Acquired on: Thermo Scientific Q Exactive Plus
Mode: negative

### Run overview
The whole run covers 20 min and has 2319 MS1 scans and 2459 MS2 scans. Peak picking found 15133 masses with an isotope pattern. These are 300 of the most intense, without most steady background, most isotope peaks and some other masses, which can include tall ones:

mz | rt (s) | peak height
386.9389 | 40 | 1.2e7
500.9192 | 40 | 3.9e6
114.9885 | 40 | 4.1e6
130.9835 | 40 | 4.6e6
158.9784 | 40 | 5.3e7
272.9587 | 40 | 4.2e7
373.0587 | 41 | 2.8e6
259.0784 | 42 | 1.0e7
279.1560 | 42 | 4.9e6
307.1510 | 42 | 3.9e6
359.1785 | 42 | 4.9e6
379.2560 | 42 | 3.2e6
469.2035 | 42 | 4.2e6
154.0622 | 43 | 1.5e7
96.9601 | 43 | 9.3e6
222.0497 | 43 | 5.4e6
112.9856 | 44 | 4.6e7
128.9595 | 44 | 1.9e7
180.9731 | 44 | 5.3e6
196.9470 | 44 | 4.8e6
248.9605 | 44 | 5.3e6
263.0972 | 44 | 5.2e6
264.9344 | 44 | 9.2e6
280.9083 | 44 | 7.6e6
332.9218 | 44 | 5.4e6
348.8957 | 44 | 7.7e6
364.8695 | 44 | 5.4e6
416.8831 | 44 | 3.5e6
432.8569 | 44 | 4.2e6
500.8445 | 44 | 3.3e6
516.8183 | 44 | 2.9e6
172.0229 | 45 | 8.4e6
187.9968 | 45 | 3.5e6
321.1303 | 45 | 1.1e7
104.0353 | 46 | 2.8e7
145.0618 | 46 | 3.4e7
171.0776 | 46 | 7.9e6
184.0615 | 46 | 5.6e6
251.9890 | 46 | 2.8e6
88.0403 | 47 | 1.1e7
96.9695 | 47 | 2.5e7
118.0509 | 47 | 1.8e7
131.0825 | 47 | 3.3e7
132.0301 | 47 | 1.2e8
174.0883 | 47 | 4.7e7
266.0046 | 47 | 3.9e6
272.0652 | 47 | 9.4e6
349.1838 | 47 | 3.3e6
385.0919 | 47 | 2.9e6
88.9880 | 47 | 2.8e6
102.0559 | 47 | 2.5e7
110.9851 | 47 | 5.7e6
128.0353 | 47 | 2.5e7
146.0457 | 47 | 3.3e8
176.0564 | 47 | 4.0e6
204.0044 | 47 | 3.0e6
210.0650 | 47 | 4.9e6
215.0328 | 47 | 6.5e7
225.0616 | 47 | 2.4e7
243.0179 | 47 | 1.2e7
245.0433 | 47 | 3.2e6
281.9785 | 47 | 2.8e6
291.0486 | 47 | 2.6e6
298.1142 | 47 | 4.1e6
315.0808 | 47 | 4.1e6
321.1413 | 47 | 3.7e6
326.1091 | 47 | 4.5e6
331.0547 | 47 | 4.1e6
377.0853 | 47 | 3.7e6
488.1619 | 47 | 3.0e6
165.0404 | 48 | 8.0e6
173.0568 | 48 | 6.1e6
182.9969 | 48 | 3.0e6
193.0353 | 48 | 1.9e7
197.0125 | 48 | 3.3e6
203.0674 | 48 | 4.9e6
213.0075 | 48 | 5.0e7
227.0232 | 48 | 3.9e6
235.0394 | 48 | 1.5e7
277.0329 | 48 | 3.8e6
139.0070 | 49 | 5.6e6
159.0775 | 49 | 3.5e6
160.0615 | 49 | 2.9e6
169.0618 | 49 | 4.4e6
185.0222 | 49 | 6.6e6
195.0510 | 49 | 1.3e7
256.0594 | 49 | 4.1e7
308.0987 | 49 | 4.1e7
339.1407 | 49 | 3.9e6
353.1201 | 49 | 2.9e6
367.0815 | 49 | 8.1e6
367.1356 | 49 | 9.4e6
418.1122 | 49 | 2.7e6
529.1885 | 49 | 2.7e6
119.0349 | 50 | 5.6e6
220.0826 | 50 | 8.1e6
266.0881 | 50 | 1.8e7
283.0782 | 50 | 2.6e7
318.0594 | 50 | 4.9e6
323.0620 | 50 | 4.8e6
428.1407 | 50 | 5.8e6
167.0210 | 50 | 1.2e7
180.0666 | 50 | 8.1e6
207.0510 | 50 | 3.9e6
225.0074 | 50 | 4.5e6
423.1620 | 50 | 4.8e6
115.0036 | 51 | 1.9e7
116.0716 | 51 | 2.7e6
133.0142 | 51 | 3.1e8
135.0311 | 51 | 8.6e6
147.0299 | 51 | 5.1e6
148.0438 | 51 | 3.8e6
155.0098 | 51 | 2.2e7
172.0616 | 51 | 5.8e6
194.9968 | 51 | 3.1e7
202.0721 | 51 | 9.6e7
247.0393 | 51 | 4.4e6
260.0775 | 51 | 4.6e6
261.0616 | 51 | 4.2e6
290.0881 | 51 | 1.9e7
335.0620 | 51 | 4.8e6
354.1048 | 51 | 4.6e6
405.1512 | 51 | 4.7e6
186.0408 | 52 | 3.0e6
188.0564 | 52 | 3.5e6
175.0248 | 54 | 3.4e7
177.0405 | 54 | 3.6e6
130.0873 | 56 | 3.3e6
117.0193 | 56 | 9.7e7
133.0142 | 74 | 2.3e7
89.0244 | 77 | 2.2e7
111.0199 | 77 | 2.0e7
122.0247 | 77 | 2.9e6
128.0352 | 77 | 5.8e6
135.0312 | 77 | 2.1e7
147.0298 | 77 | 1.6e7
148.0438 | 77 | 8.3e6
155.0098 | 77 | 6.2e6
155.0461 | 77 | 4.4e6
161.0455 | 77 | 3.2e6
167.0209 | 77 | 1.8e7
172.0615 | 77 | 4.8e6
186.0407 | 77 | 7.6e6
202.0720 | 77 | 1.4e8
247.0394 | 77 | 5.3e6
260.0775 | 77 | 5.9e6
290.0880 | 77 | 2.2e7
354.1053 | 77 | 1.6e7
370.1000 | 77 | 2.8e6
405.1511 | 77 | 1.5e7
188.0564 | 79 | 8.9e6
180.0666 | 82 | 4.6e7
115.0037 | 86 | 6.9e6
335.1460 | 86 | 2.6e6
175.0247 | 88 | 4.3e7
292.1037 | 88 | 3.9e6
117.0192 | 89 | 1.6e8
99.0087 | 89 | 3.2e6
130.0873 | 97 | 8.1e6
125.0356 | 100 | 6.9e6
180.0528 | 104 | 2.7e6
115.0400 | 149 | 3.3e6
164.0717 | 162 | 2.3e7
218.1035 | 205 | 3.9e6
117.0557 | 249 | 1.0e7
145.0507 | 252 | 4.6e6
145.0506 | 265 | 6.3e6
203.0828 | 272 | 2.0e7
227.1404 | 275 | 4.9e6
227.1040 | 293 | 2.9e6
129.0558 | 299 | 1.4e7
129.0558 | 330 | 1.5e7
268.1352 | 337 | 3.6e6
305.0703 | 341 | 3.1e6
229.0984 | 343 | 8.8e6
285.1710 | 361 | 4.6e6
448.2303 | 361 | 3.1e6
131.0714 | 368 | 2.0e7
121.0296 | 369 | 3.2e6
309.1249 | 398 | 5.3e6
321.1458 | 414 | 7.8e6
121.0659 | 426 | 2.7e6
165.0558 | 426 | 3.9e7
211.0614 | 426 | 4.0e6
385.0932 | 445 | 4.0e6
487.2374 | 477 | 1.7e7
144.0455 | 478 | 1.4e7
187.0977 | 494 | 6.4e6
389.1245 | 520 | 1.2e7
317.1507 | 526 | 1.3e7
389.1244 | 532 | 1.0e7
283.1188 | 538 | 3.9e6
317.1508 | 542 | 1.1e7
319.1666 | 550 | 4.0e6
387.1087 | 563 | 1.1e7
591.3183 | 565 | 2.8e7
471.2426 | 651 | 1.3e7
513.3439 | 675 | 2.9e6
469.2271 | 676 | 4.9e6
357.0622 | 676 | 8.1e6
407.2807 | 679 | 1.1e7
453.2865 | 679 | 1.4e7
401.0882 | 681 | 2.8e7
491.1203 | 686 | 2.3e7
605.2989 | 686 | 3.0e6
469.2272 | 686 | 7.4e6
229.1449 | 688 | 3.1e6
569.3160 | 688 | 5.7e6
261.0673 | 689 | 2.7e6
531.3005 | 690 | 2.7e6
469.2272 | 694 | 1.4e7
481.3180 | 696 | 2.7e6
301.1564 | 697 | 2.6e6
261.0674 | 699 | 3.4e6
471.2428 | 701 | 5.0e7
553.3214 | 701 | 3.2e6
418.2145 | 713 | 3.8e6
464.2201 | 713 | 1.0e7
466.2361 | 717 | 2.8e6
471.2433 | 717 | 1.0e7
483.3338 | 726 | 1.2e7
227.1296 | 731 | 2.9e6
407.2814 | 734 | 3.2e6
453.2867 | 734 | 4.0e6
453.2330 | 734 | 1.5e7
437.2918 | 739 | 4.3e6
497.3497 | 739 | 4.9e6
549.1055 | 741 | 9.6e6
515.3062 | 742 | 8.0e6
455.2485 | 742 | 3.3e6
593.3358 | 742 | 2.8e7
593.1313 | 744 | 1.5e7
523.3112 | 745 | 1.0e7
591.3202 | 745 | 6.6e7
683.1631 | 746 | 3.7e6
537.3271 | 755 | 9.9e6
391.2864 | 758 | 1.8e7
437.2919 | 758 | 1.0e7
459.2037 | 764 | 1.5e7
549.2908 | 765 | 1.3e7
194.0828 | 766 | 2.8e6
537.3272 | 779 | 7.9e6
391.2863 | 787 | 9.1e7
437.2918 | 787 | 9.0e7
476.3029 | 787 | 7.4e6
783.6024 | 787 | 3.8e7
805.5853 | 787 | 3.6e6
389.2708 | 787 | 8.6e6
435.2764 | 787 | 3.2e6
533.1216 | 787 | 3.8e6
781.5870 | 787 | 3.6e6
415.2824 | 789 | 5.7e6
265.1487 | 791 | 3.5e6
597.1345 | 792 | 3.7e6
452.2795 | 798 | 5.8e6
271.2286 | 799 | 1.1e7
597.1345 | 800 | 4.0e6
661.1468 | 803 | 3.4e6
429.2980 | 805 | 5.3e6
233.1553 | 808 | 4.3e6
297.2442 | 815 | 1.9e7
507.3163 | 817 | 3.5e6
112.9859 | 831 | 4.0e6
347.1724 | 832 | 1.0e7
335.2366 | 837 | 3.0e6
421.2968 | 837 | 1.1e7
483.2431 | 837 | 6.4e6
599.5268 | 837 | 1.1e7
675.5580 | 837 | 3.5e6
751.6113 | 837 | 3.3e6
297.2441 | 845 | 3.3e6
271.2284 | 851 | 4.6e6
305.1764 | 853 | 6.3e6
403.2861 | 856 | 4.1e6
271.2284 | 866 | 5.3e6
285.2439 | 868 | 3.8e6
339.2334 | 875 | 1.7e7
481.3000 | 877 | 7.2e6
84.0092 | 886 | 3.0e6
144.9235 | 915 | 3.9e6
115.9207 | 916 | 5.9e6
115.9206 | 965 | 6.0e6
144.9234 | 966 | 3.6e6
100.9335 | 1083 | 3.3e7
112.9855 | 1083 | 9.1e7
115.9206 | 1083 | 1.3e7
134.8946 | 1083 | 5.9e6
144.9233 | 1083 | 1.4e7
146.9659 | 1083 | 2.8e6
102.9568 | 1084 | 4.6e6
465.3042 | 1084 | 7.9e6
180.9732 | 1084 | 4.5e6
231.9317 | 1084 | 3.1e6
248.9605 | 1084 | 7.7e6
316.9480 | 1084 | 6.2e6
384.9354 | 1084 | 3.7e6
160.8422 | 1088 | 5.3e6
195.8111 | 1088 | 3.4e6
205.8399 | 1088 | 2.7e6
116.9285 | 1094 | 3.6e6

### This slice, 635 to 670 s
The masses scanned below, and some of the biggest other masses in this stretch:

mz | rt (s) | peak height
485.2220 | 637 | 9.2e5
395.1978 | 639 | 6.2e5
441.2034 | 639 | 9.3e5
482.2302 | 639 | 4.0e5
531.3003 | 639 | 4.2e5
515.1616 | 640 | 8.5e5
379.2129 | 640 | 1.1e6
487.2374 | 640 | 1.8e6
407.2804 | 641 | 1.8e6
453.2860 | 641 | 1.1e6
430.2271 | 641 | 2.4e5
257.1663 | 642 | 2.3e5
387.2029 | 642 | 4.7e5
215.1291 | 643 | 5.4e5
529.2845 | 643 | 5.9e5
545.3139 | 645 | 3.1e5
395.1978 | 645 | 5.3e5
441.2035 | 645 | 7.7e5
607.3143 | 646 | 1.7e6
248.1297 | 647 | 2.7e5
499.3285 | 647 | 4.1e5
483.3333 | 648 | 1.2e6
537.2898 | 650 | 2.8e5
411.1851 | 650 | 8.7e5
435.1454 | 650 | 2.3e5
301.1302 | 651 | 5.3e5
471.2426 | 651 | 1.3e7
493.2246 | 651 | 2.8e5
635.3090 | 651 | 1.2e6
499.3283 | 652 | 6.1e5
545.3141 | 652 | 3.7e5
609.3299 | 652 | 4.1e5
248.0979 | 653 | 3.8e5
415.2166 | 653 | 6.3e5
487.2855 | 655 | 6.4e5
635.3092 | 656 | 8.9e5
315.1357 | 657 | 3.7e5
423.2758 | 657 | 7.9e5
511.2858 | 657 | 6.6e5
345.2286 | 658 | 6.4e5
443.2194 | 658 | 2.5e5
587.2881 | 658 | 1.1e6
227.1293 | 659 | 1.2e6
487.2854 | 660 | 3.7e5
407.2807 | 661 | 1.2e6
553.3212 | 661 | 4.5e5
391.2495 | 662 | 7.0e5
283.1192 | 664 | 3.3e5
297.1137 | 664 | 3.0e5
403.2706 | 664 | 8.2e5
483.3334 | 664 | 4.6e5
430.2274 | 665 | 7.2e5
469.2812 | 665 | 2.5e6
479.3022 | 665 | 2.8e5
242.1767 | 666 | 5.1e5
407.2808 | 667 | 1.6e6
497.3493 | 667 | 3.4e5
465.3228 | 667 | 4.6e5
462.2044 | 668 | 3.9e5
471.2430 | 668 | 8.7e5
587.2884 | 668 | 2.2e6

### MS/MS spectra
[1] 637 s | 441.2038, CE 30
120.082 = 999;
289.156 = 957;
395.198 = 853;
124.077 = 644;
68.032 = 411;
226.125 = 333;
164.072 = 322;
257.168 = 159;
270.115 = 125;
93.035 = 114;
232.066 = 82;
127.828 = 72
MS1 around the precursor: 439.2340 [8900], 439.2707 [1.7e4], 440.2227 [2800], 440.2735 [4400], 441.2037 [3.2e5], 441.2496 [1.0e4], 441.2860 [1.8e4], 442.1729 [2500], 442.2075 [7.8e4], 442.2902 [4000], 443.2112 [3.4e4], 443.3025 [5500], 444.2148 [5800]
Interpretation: Composition C24H29N2O6-; not identified further. Class: Benzene and substituted derivatives.
Peak formulas, by exact mass:
395.198 = C23H27N2O4- (loss of CH2O2)
289.156 = C16H21N2O3-
164.072 = C9H10NO2-
124.077 = C7H10NO-
120.082 = C8H10N-
93.035 = C6H5O-

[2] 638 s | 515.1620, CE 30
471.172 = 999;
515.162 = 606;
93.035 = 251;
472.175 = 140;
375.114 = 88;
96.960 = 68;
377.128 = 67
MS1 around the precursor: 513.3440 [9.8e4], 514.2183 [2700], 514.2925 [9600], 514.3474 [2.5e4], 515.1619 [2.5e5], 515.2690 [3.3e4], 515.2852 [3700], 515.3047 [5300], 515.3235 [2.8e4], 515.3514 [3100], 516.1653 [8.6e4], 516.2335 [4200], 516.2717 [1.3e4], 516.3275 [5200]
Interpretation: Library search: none. Formula: undetermined. Mass differences fit CO2 to 471.172.

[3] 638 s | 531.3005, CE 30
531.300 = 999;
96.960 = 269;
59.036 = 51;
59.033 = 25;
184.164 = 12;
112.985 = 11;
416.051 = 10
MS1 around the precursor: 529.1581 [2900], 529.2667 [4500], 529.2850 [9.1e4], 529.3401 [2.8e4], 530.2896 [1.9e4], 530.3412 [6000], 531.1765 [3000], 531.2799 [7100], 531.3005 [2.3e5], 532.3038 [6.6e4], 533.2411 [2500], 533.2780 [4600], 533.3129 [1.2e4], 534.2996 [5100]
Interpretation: Likely formula C27H48O8S ([M-H]-, ion C27H47O8S-). Class: Steroids and steroid derivatives.
Chance of each structure for C27H48O8S [M-H]-:
CC(C)C(O)CCC(C)C1CC(OS(=O)(=O)O)C2C3CC(O)C4(O)CC(O)CCC4(C)C3CCC12C, p=15%
5b-Cyprinol sulfate, CC(CCCC(CO)COS(=O)(=O)O)C1CCC2C3C(O)CC4CC(O)CCC4(C)C3CC(O)C12C, p=9%
CC(C)CCCC(C)C1C(OS(=O)(=O)O)C(O)C2C3CC(O)C4(O)CC(O)CCC4(C)C3CCC21C, p=7%
CC(CCCC(C)C1CC(O)C2C3CC(O)C4(O)CC(O)CCC4(C)C3CCC12C)COS(=O)(=O)O, p=4%
CC(CO)CCCC(C)C1CC(OS(=O)(=O)O)C2C3CC(O)C4(O)CC(O)CCC4(C)C3CCC12C, p=4%
something else, p=61%
Peak formulas, by exact mass:
531.300 = C27H47O8S- (precursor)
96.960 = HO4S-

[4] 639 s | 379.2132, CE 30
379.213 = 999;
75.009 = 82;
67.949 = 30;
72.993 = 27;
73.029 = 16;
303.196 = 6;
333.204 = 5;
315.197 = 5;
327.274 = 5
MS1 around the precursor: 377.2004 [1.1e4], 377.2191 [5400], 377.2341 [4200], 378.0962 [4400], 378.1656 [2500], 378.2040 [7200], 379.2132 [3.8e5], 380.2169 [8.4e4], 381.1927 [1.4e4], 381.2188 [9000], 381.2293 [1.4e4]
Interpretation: Composition C21H31O6-; not identified further. Class: Steroids and steroid derivatives.
Chance of each structure for C21H32O6 [M-H]-:
CC12CCC(O)CC1CCC1C2C(=O)CC2(C)C1CCC2(O)C(O)C(=O)O, p=36%
something else, p=64%
Peak formulas, by exact mass:
379.213 = C21H31O6- (precursor)
315.197 = C20H27O3- (loss of CH2O2 + H2O)
303.196 = C19H27O3- (loss of C2H4O3)
75.009 = C2H3O3-
73.029 = C3H5O2-
72.993 = C2HO3-

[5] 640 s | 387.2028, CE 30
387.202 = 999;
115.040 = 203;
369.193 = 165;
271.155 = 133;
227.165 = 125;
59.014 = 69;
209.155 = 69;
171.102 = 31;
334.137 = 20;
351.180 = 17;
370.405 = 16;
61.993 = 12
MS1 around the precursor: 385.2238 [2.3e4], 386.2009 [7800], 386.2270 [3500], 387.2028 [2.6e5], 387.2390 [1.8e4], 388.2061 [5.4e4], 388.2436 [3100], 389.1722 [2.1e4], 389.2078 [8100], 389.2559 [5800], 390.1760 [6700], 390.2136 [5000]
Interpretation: Composition C19H31O8-; not identified further. Class: Fatty Acyls.
Peak formulas, by exact mass:
387.202 = C19H31O8- (precursor)
369.193 = C19H29O7- (loss of H2O)
351.180 = C19H27O6- (loss of 2 H2O)
271.155 = C14H23O5-
227.165 = C13H23O3-
209.155 = C13H21O2-
171.102 = C9H15O3-
115.040 = C5H7O3-
59.014 = C2H3O2-

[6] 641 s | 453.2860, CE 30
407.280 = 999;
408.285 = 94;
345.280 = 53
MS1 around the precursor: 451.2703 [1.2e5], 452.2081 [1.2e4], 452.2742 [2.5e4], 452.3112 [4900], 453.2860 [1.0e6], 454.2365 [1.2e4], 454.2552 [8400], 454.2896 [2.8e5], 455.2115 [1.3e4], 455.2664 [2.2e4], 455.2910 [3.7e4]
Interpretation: Composition C25H41O7-; not identified further. Class: Steroids and steroid derivatives.
Peak formulas, by exact mass:
407.280 = C24H39O5- (loss of CH2O2)
345.280 = C23H37O2-

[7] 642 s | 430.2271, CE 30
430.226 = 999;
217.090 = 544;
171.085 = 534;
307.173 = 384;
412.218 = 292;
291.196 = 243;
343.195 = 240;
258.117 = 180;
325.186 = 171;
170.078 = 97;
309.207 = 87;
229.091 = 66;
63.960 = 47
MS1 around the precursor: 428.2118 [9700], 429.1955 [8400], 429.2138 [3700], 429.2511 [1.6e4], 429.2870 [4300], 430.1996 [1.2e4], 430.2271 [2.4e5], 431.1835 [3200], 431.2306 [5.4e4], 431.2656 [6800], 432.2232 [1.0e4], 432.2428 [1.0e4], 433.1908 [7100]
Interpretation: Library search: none. Formula candidates: C21H36NO6S-, score 0.85. Top candidate: [M-H]- of C21H37NO6S. Assuming C21H36NO6S-: fragment formulas: 343.195 C18H31O4S-, 309.207 C18H29O4-, 307.173 C18H27O2S-, 291.196 C18H27O3-, 258.117 C12H20NO3S-, 229.091 C11H17O3S-, 217.090 C10H17O3S-, 171.085 C9H15OS-.

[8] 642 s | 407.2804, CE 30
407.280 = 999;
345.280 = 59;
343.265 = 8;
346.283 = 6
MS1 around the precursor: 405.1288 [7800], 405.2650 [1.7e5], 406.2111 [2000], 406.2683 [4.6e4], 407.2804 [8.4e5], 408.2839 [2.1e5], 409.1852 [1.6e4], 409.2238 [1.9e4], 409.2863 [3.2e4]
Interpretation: Composition C24H39O5-; not identified further. Class: Steroids and steroid derivatives.
Peak formulas, by exact mass:
407.280 = C24H39O5- (precursor)
345.280 = C23H37O2- (loss of CH2O3)
343.265 = C23H35O2- (loss of CH2O2 + H2O)

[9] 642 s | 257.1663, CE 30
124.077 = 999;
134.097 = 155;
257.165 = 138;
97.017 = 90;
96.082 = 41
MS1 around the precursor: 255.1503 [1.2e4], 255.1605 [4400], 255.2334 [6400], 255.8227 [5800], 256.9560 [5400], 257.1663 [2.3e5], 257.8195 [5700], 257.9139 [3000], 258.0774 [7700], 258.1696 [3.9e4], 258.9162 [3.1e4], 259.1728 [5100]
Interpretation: Ion formula probably C16H21N2O-.
Peak formulas, by exact mass:
257.165 = C16H21N2O- (precursor)
134.097 = C9H12N-
124.077 = C7H10NO-
96.082 = C6H10N-

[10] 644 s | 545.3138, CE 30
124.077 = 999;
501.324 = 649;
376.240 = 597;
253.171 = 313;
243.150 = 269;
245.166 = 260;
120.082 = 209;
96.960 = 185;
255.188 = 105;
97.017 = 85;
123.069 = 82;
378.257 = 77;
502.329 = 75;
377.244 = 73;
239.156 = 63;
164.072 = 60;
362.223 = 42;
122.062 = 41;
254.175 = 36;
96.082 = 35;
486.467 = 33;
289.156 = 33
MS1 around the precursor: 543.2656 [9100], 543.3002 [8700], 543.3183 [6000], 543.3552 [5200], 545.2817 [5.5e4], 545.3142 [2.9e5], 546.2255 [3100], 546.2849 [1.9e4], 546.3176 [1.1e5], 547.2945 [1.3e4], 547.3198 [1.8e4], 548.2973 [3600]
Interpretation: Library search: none. Formula candidates: C32H41N4O4-, score 0.13. Mass differences fit CO2 to 501.324.

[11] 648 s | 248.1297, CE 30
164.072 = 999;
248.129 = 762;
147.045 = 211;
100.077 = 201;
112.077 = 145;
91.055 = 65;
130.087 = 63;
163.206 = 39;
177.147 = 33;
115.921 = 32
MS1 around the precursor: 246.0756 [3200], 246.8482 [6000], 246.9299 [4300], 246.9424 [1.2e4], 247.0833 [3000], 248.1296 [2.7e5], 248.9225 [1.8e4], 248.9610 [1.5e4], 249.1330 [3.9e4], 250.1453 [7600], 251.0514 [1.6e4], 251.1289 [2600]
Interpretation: [M-H]- of 2-pentanamido-3-phenylpropanoic acid (C14H19NO3); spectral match. CCCCC(=O)NC(Cc1ccccc1)C(=O)O.
Peak formulas, by exact mass:
248.129 = C14H18NO3- (precursor)
164.072 = C9H10NO2- (piece *NC(Cc1ccccc1)C(=O)O)
147.045 = C9H7O2- (piece *C(Cc1ccccc1)C(=O)O)
112.077 = C6H10NO-
100.077 = C5H10NO- (piece *NC(=O)CCCC)
91.055 = C7H7- (piece *Cc1ccccc1)

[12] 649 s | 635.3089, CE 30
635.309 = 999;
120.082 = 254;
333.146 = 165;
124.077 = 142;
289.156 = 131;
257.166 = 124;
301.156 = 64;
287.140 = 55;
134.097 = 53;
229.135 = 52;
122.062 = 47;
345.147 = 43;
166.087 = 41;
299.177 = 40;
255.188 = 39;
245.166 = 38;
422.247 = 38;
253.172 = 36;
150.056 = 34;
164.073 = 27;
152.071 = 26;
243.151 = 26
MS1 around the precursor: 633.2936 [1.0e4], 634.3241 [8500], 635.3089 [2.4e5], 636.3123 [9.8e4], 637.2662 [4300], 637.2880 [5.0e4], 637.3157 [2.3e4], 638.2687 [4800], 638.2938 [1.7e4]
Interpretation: Ion formula probably C34H43N4O8-. Class: Tetrapyrroles and derivatives.
Peak formulas, by exact mass:
635.309 = C34H43N4O8- (precursor)
345.147 = C18H21N2O5-
333.146 = C17H21N2O5-
301.156 = C17H21N2O3-
299.177 = C18H23N2O2-
289.156 = C16H21N2O3-
287.140 = C16H19N2O3-
257.166 = C16H21N2O-
253.172 = C17H21N2-
245.166 = C15H21N2O-
229.135 = C14H17N2O-
166.087 = C9H12NO2-
152.071 = C8H10NO2-
150.056 = C8H8NO2-
134.097 = C9H12N-
124.077 = C7H10NO-
122.062 = C7H8NO-
120.082 = C8H10N-

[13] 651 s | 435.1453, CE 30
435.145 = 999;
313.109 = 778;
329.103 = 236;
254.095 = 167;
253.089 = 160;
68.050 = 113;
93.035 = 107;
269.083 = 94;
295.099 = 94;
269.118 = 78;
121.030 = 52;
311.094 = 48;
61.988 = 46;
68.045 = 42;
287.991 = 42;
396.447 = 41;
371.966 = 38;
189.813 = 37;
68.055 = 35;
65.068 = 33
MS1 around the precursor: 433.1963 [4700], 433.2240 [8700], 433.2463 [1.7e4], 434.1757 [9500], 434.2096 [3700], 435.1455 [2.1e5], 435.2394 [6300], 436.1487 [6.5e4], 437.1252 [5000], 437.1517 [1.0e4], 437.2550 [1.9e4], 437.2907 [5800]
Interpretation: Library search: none. Formula: undetermined.

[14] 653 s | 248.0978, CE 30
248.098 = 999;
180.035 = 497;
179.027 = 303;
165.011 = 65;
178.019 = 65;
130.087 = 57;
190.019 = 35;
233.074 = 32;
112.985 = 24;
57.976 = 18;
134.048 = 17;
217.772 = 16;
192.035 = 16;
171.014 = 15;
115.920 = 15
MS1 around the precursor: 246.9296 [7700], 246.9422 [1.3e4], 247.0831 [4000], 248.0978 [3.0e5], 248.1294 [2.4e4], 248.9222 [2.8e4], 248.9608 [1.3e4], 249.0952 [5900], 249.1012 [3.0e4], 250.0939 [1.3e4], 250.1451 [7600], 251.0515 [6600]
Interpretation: Likely formula C11H15N5S ([M-H]-, ion C11H14N5S-). Class: Imidazopyrimidines.
Chance of each structure for C11H15N5S [M-H]-:
N-(3-methylbut-2-enyl)-2-methylsulfanyl-7H-purin-6-amine, CSc1nc(NCC=C(C)C)c2[nH]cnc2n1, p=43%
N-(3-methylbut-2-enyl)-8-methylsulfanyl-7H-purin-6-amine, CSc1nc2ncnc(NCC=C(C)C)c2[nH]1, p=9%
something else, p=48%
Peak formulas, by exact mass:
248.098 = C11H14N5S- (precursor)
190.019 = C7H4N5S- (loss of C4H10)
180.035 = C6H6N5S- (loss of C5H8)
179.027 = C6H5N5S-•
178.019 = C6H4N5S- (loss of C5H10)
165.011 = C5H3N5S-•

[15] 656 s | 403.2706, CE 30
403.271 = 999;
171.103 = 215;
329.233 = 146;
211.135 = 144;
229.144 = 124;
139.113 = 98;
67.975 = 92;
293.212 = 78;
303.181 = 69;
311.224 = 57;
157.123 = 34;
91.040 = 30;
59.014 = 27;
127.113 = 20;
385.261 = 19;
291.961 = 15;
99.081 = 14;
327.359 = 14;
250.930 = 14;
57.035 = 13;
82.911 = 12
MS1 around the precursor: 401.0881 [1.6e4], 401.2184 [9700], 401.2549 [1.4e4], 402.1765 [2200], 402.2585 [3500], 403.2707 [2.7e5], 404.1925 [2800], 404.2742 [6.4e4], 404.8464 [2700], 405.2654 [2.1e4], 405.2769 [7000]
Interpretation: Composition C21H39O7-; not identified further. Class: Fatty Acyls.
Peak formulas, by exact mass:
403.271 = C21H39O7- (precursor)
329.233 = C18H33O5- (loss of C3H6O2)
303.181 = C15H27O6-
293.212 = C18H29O3-
229.144 = C12H21O4-
171.103 = C9H15O3-
157.123 = C9H17O2-
139.113 = C9H15O-
127.113 = C8H15O-
99.081 = C6H11O-
91.040 = C3H7O3-
59.014 = C2H3O2-
57.035 = C3H5O-

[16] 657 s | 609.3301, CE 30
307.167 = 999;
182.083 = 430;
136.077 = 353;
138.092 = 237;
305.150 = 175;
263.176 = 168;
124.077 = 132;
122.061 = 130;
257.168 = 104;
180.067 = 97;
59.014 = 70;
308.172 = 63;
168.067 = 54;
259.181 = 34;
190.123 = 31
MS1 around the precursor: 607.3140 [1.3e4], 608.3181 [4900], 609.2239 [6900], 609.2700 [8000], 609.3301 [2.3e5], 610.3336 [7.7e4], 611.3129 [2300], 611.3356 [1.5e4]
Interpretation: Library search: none. Formula: undetermined.

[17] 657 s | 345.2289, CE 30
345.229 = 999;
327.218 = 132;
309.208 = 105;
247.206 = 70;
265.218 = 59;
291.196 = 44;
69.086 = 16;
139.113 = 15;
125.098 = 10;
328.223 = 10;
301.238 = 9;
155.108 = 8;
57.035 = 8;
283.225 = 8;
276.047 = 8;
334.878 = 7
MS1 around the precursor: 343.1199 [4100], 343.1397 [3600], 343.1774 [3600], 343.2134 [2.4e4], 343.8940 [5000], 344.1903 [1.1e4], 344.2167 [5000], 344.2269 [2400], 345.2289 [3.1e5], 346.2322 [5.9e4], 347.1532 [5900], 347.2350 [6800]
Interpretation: Likely formula C18H34O6 ([M-H]-, ion C18H33O6-). Class: Fatty Acyls.
Peak formulas, by exact mass:
345.229 = C18H33O6- (precursor)
327.218 = C18H31O5- (loss of H2O)
309.208 = C18H29O4- (loss of 2 H2O)
301.238 = C17H33O4- (loss of CO2)
291.196 = C18H27O3- (loss of 3 H2O)
265.218 = C17H29O2- (loss of CH4O4)
247.206 = C17H27O-
155.108 = C9H15O2-
139.113 = C9H15O-
125.098 = C8H13O-
57.035 = C3H5O-

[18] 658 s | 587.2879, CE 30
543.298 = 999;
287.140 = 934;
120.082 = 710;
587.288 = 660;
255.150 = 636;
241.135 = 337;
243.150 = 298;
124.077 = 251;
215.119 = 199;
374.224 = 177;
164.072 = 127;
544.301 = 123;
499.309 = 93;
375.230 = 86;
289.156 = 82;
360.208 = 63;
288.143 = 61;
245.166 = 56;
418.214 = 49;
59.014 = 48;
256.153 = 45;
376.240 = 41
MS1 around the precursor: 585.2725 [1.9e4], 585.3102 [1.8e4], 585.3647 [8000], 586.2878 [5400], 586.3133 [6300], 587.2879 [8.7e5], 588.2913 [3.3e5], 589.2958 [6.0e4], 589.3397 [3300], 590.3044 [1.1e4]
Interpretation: Likely formula C33H40N4O6 ([M-H]-, ion C33H39N4O6-). Class: Tetrapyrroles and derivatives.
Chance of each structure for C33H40N4O6 [M-H]-:
CCC1=C(C)C(C=c2[nH]c(=Cc3[nH]c(CC4NC(=O)C(C)=C4CC)c(C)c3CCC(=O)O)c(CCC(=O)O)c2C)=NC1=O, p=26%
C=CC1=C(C)C(=O)NC1Cc1[nH]c(Cc2[nH]c3c(c2C)C(=O)CC3=C2NC(C(=O)O)C(C)C2CCC(=O)O)c(CC)c1C, p=7%
CCC1=C(C)C(=O)NC1=Cc1[nH]c(Cc2[nH]c(C=C3NC(=O)C(C)=C3CC)c(CCC(=O)O)c2C)c(C)c1CCC(=O)O, p=4%
something else, p=63%
Peak formulas, by exact mass:
587.288 = C33H39N4O6- (precursor)
543.298 = C32H39N4O4- (loss of CO2)
499.309 = C31H39N4O2- (loss of C2O4)
418.214 = C25H28N3O3-
374.224 = C24H28N3O-
360.208 = C23H26N3O-
289.156 = C16H21N2O3-
287.140 = C16H19N2O3-
255.150 = C16H19N2O-
245.166 = C15H21N2O-
243.150 = C15H19N2O-
241.135 = C15H17N2O-
215.119 = C13H15N2O-
164.072 = C9H10NO2-
124.077 = C7H10NO-
120.082 = C8H10N-
59.014 = C2H3O2-

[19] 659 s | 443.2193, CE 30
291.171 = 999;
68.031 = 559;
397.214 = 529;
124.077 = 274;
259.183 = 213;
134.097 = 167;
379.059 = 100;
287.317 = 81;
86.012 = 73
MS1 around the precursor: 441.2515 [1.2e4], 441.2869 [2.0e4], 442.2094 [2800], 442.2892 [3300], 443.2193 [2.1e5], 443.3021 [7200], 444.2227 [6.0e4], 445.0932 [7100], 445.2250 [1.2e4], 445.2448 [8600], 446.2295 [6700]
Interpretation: Ion formula probably C24H31N2O6-.
Peak formulas, by exact mass:
397.214 = C23H29N2O4- (loss of CH2O2)
291.171 = C16H23N2O3-
134.097 = C9H12N-
124.077 = C7H10NO-

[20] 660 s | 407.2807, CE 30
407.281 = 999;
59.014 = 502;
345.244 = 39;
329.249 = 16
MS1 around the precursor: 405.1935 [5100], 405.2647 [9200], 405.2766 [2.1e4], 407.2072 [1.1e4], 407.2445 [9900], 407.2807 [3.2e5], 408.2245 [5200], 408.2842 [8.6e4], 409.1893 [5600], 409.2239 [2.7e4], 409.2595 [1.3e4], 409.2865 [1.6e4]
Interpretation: Composition C24H39O5-; not identified further. Class: Steroids and steroid derivatives.
Peak formulas, by exact mass:
407.281 = C24H39O5- (precursor)
345.244 = C22H33O3- (loss of C2H6O2)
59.014 = C2H3O2-

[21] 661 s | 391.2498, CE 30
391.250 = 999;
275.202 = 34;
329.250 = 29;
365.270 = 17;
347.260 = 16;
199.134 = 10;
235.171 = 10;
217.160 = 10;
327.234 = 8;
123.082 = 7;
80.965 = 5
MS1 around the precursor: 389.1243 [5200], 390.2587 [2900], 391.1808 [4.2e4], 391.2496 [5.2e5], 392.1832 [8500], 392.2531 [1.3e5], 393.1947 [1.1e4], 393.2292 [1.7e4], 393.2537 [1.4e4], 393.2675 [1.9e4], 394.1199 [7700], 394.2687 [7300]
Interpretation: Likely formula C23H36O5 ([M-H]-, ion C23H35O5-). Class: Steroids and steroid derivatives.
Chance of each structure for C23H36O5 [M-H]-:
CC(CC(=O)O)C1CCC2C3C(=O)CC4CC(O)CCC4(C)C3CC(O)C12C, p=42%
CC12CCC(=O)CC1CC(O)C1C2CC(O)C2(C)C(CCCC(=O)O)CCC12, p=11%
something else, p=47%
Peak formulas, by exact mass:
391.250 = C23H35O5- (precursor)
347.260 = C22H35O3- (loss of CO2)
329.250 = C22H33O2- (loss of CH2O3)
327.234 = C22H31O2- (loss of CH2O2 + H2O)
275.202 = C18H27O2-
217.160 = C15H21O-
199.134 = C11H19O3-
123.082 = C8H11O-

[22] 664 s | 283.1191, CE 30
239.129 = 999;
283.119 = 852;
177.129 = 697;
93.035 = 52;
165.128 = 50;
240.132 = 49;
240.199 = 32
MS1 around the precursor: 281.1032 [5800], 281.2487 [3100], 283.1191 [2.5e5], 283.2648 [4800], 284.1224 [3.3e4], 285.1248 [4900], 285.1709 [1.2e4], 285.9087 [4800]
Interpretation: Likely formula C14H20O6 ([M-H]-, ion C14H19O6-).
Chance of each structure for C14H20O6 [M-H]-:
Cc1c(CCCC(C)O)oc(CCC(=O)O)c1C(=O)O, p=15%
Rhytismatone A, CCCCCCCC(O)=C1C(=O)CC(C(=O)O)OC1=O, p=14%
CCCCCCC1OC(=O)C2C(CC(=O)O)C(=O)OC12 (in silico), p=6%
something else, p=65%
Peak formulas, by exact mass:
283.119 = C14H19O6- (precursor)
239.129 = C13H19O4- (loss of CO2)
177.129 = C12H17O-
165.128 = C11H17O-
93.035 = C6H5O-

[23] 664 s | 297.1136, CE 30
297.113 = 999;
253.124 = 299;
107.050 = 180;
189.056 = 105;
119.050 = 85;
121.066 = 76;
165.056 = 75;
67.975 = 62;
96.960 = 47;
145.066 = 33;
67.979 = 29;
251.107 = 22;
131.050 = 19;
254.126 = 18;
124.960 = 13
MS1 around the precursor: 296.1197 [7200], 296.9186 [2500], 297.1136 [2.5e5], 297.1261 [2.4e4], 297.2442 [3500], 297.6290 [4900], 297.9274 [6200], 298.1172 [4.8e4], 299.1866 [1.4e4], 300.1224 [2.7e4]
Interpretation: C18H18O4, seen as [M-H]-. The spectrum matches Enterolactone, O=C1OCC(Cc2cccc(O)c2)C1Cc1cccc(O)c1 (MSI level 2). Compound class: Lignans, neolignans and related compounds > Furanoid lignans.
Peak formulas, by exact mass:
297.113 = C18H17O4- (precursor)
253.124 = C17H17O2- (loss of CO2)
251.107 = C17H15O2- (loss of CH2O2)
189.056 = C11H9O3-
165.056 = C9H9O3-
145.066 = C10H9O-
121.066 = C8H9O-
119.050 = C8H7O-
107.050 = C7H7O- (piece *Cc1cccc(O)c1)

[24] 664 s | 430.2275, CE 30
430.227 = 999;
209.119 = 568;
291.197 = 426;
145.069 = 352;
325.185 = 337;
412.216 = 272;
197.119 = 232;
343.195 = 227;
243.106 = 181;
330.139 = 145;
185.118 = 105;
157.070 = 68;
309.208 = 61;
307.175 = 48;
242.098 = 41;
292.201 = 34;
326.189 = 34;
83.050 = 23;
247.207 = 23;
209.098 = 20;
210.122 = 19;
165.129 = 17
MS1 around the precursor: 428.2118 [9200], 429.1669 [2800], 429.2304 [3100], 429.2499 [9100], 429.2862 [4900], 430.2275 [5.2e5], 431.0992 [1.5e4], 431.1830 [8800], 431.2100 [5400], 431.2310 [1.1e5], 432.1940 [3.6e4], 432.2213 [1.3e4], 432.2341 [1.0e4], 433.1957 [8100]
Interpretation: Likely formula C21H37NO6S ([M-H]-, ion C21H36NO6S-).
Peak formulas, by exact mass:
430.227 = C21H36NO6S- (precursor)
412.216 = C21H34NO5S- (loss of H2O)
343.195 = C18H31O4S- (loss of C3H5NO2)
330.139 = C15H24NO5S-
325.185 = C18H29O3S-
309.208 = C18H29O4-
291.197 = C18H27O3-
247.207 = C17H27O-
243.106 = C12H19O3S-
209.119 = C12H17O3-
197.119 = C11H17O3-
185.118 = C10H17O3-
157.070 = C8H13OS-
145.069 = C7H13OS-
83.050 = C5H7O-

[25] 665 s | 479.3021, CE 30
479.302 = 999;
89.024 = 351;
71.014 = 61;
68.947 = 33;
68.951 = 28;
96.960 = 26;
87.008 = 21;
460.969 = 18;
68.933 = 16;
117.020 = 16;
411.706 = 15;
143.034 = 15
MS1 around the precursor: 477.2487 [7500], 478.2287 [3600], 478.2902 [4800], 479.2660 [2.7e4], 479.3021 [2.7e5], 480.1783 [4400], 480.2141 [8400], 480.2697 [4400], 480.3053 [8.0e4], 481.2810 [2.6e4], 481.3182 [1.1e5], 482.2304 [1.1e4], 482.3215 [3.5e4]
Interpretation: Ion formula probably C27H43O7-.
Peak formulas, by exact mass:
479.302 = C27H43O7- (precursor)
143.034 = C6H7O4-
117.020 = C4H5O4-
89.024 = C3H5O3-
87.008 = C3H3O3-
71.014 = C3H3O2-

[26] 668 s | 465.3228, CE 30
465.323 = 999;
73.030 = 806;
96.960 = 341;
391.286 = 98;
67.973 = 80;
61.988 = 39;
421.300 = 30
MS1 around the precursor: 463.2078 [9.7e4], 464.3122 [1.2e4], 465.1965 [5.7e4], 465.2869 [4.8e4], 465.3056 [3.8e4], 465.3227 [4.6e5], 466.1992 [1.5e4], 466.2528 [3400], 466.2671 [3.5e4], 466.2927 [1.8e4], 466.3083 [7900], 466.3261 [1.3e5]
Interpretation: Ion formula probably C27H45O6-.
Peak formulas, by exact mass:
465.323 = C27H45O6- (precursor)
391.286 = C24H39O4- (loss of C3H6O2)
73.030 = C3H5O2-

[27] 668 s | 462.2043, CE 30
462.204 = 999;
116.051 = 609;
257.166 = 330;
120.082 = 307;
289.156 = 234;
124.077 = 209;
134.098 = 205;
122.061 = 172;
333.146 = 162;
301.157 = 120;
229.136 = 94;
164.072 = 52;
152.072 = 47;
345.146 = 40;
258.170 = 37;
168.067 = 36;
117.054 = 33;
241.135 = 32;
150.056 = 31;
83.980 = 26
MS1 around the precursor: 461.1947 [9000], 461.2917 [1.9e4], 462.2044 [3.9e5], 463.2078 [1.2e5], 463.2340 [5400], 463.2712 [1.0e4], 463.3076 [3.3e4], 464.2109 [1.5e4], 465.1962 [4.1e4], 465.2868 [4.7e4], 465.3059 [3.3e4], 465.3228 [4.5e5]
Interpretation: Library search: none. Formula candidates: C26H28N3O5-, score 0.82. Top candidate: [M-H]- of C26H29N3O5. Assuming C26H28N3O5-: fragment formulas: 345.146 C18H21N2O5-, 333.146 C17H21N2O5-, 289.156 C16H21N2O3-, 257.166 C16H21N2O-, 241.135 C15H17N2O-, 168.067 C8H10NO3-, 164.072 C9H10NO2-, 152.072 C8H10NO2-, 150.056 C8H8NO2-, 134.098 C9H12N-, 124.077 C7H10NO-, 122.061 C7H8NO-, 120.082 C8H10N-, 116.051 C8H6N-.

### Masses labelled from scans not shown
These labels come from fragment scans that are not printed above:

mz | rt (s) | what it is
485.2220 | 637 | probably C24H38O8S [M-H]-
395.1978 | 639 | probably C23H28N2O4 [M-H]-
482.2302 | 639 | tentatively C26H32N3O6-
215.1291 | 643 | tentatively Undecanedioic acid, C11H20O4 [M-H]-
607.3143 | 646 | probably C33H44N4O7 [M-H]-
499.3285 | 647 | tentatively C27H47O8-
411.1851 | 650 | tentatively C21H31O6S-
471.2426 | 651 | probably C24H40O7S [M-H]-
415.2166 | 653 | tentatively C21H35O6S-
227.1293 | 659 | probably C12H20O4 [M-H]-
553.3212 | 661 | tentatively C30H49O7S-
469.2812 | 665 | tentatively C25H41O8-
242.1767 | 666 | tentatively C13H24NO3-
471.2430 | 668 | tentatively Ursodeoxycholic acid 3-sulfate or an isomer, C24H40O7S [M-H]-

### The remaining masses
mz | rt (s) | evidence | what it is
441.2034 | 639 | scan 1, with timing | probably [M+HCOO]- of the molecule that gives 395.1978 (C23H28N2O4)
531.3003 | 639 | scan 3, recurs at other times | probably C27H48O8S [M-H]- (perhaps background, or a peak's tail)
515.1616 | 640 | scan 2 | no label
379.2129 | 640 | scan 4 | C21H31O6-
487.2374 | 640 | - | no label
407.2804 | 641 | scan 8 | C24H39O5-
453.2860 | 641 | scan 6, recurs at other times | C25H41O7- (perhaps background, or a peak's tail)
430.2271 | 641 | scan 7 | no label
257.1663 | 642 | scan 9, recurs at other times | tentatively C16H21N2O- (perhaps background, or a peak's tail)
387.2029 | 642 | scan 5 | C19H31O8-
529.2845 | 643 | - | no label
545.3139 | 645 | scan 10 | no label
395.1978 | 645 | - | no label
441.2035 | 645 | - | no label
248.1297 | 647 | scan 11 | putatively 2-pentanamido-3-phenylpropanoic acid, C14H19NO3 [M-H]-
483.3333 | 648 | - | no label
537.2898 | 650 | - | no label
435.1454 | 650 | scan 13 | no label
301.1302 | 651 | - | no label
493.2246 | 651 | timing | probably [M+Na-2H]- of the molecule that gives 471.2426 (C24H40O7S)
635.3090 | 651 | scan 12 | tentatively C34H43N4O8-
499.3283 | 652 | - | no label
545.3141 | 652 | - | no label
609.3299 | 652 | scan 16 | no label
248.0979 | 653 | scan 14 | probably C11H15N5S [M-H]-
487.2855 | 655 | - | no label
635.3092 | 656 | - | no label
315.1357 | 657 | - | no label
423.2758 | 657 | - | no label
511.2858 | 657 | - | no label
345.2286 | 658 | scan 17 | probably C18H34O6 [M-H]-
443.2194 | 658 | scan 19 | tentatively C24H31N2O6-
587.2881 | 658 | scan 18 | probably C33H40N4O6 [M-H]-
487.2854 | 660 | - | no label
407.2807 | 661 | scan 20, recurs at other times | C24H39O5- (perhaps background, or a peak's tail)
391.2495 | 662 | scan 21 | probably C23H36O5 [M-H]-
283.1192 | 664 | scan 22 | probably C14H20O6 [M-H]-
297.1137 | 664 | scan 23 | putatively Enterolactone, C18H18O4 [M-H]-
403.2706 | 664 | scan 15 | C21H39O7-
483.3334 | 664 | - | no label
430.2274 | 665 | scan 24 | probably C21H37NO6S [M-H]-
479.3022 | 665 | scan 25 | tentatively C27H43O7-
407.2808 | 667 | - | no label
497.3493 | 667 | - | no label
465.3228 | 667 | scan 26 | tentatively C27H45O6-
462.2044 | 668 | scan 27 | no label
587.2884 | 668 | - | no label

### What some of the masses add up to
- At 639 s, 2 masses probably come from one molecule, C23H28N2O4: 395.1978 [M-H]- and 441.2034 [M+HCOO]-.
- At 651 s, 2 masses probably come from one molecule, C24H40O7S: 471.2426 [M-H]- and 493.2246 [M+Na-2H]-.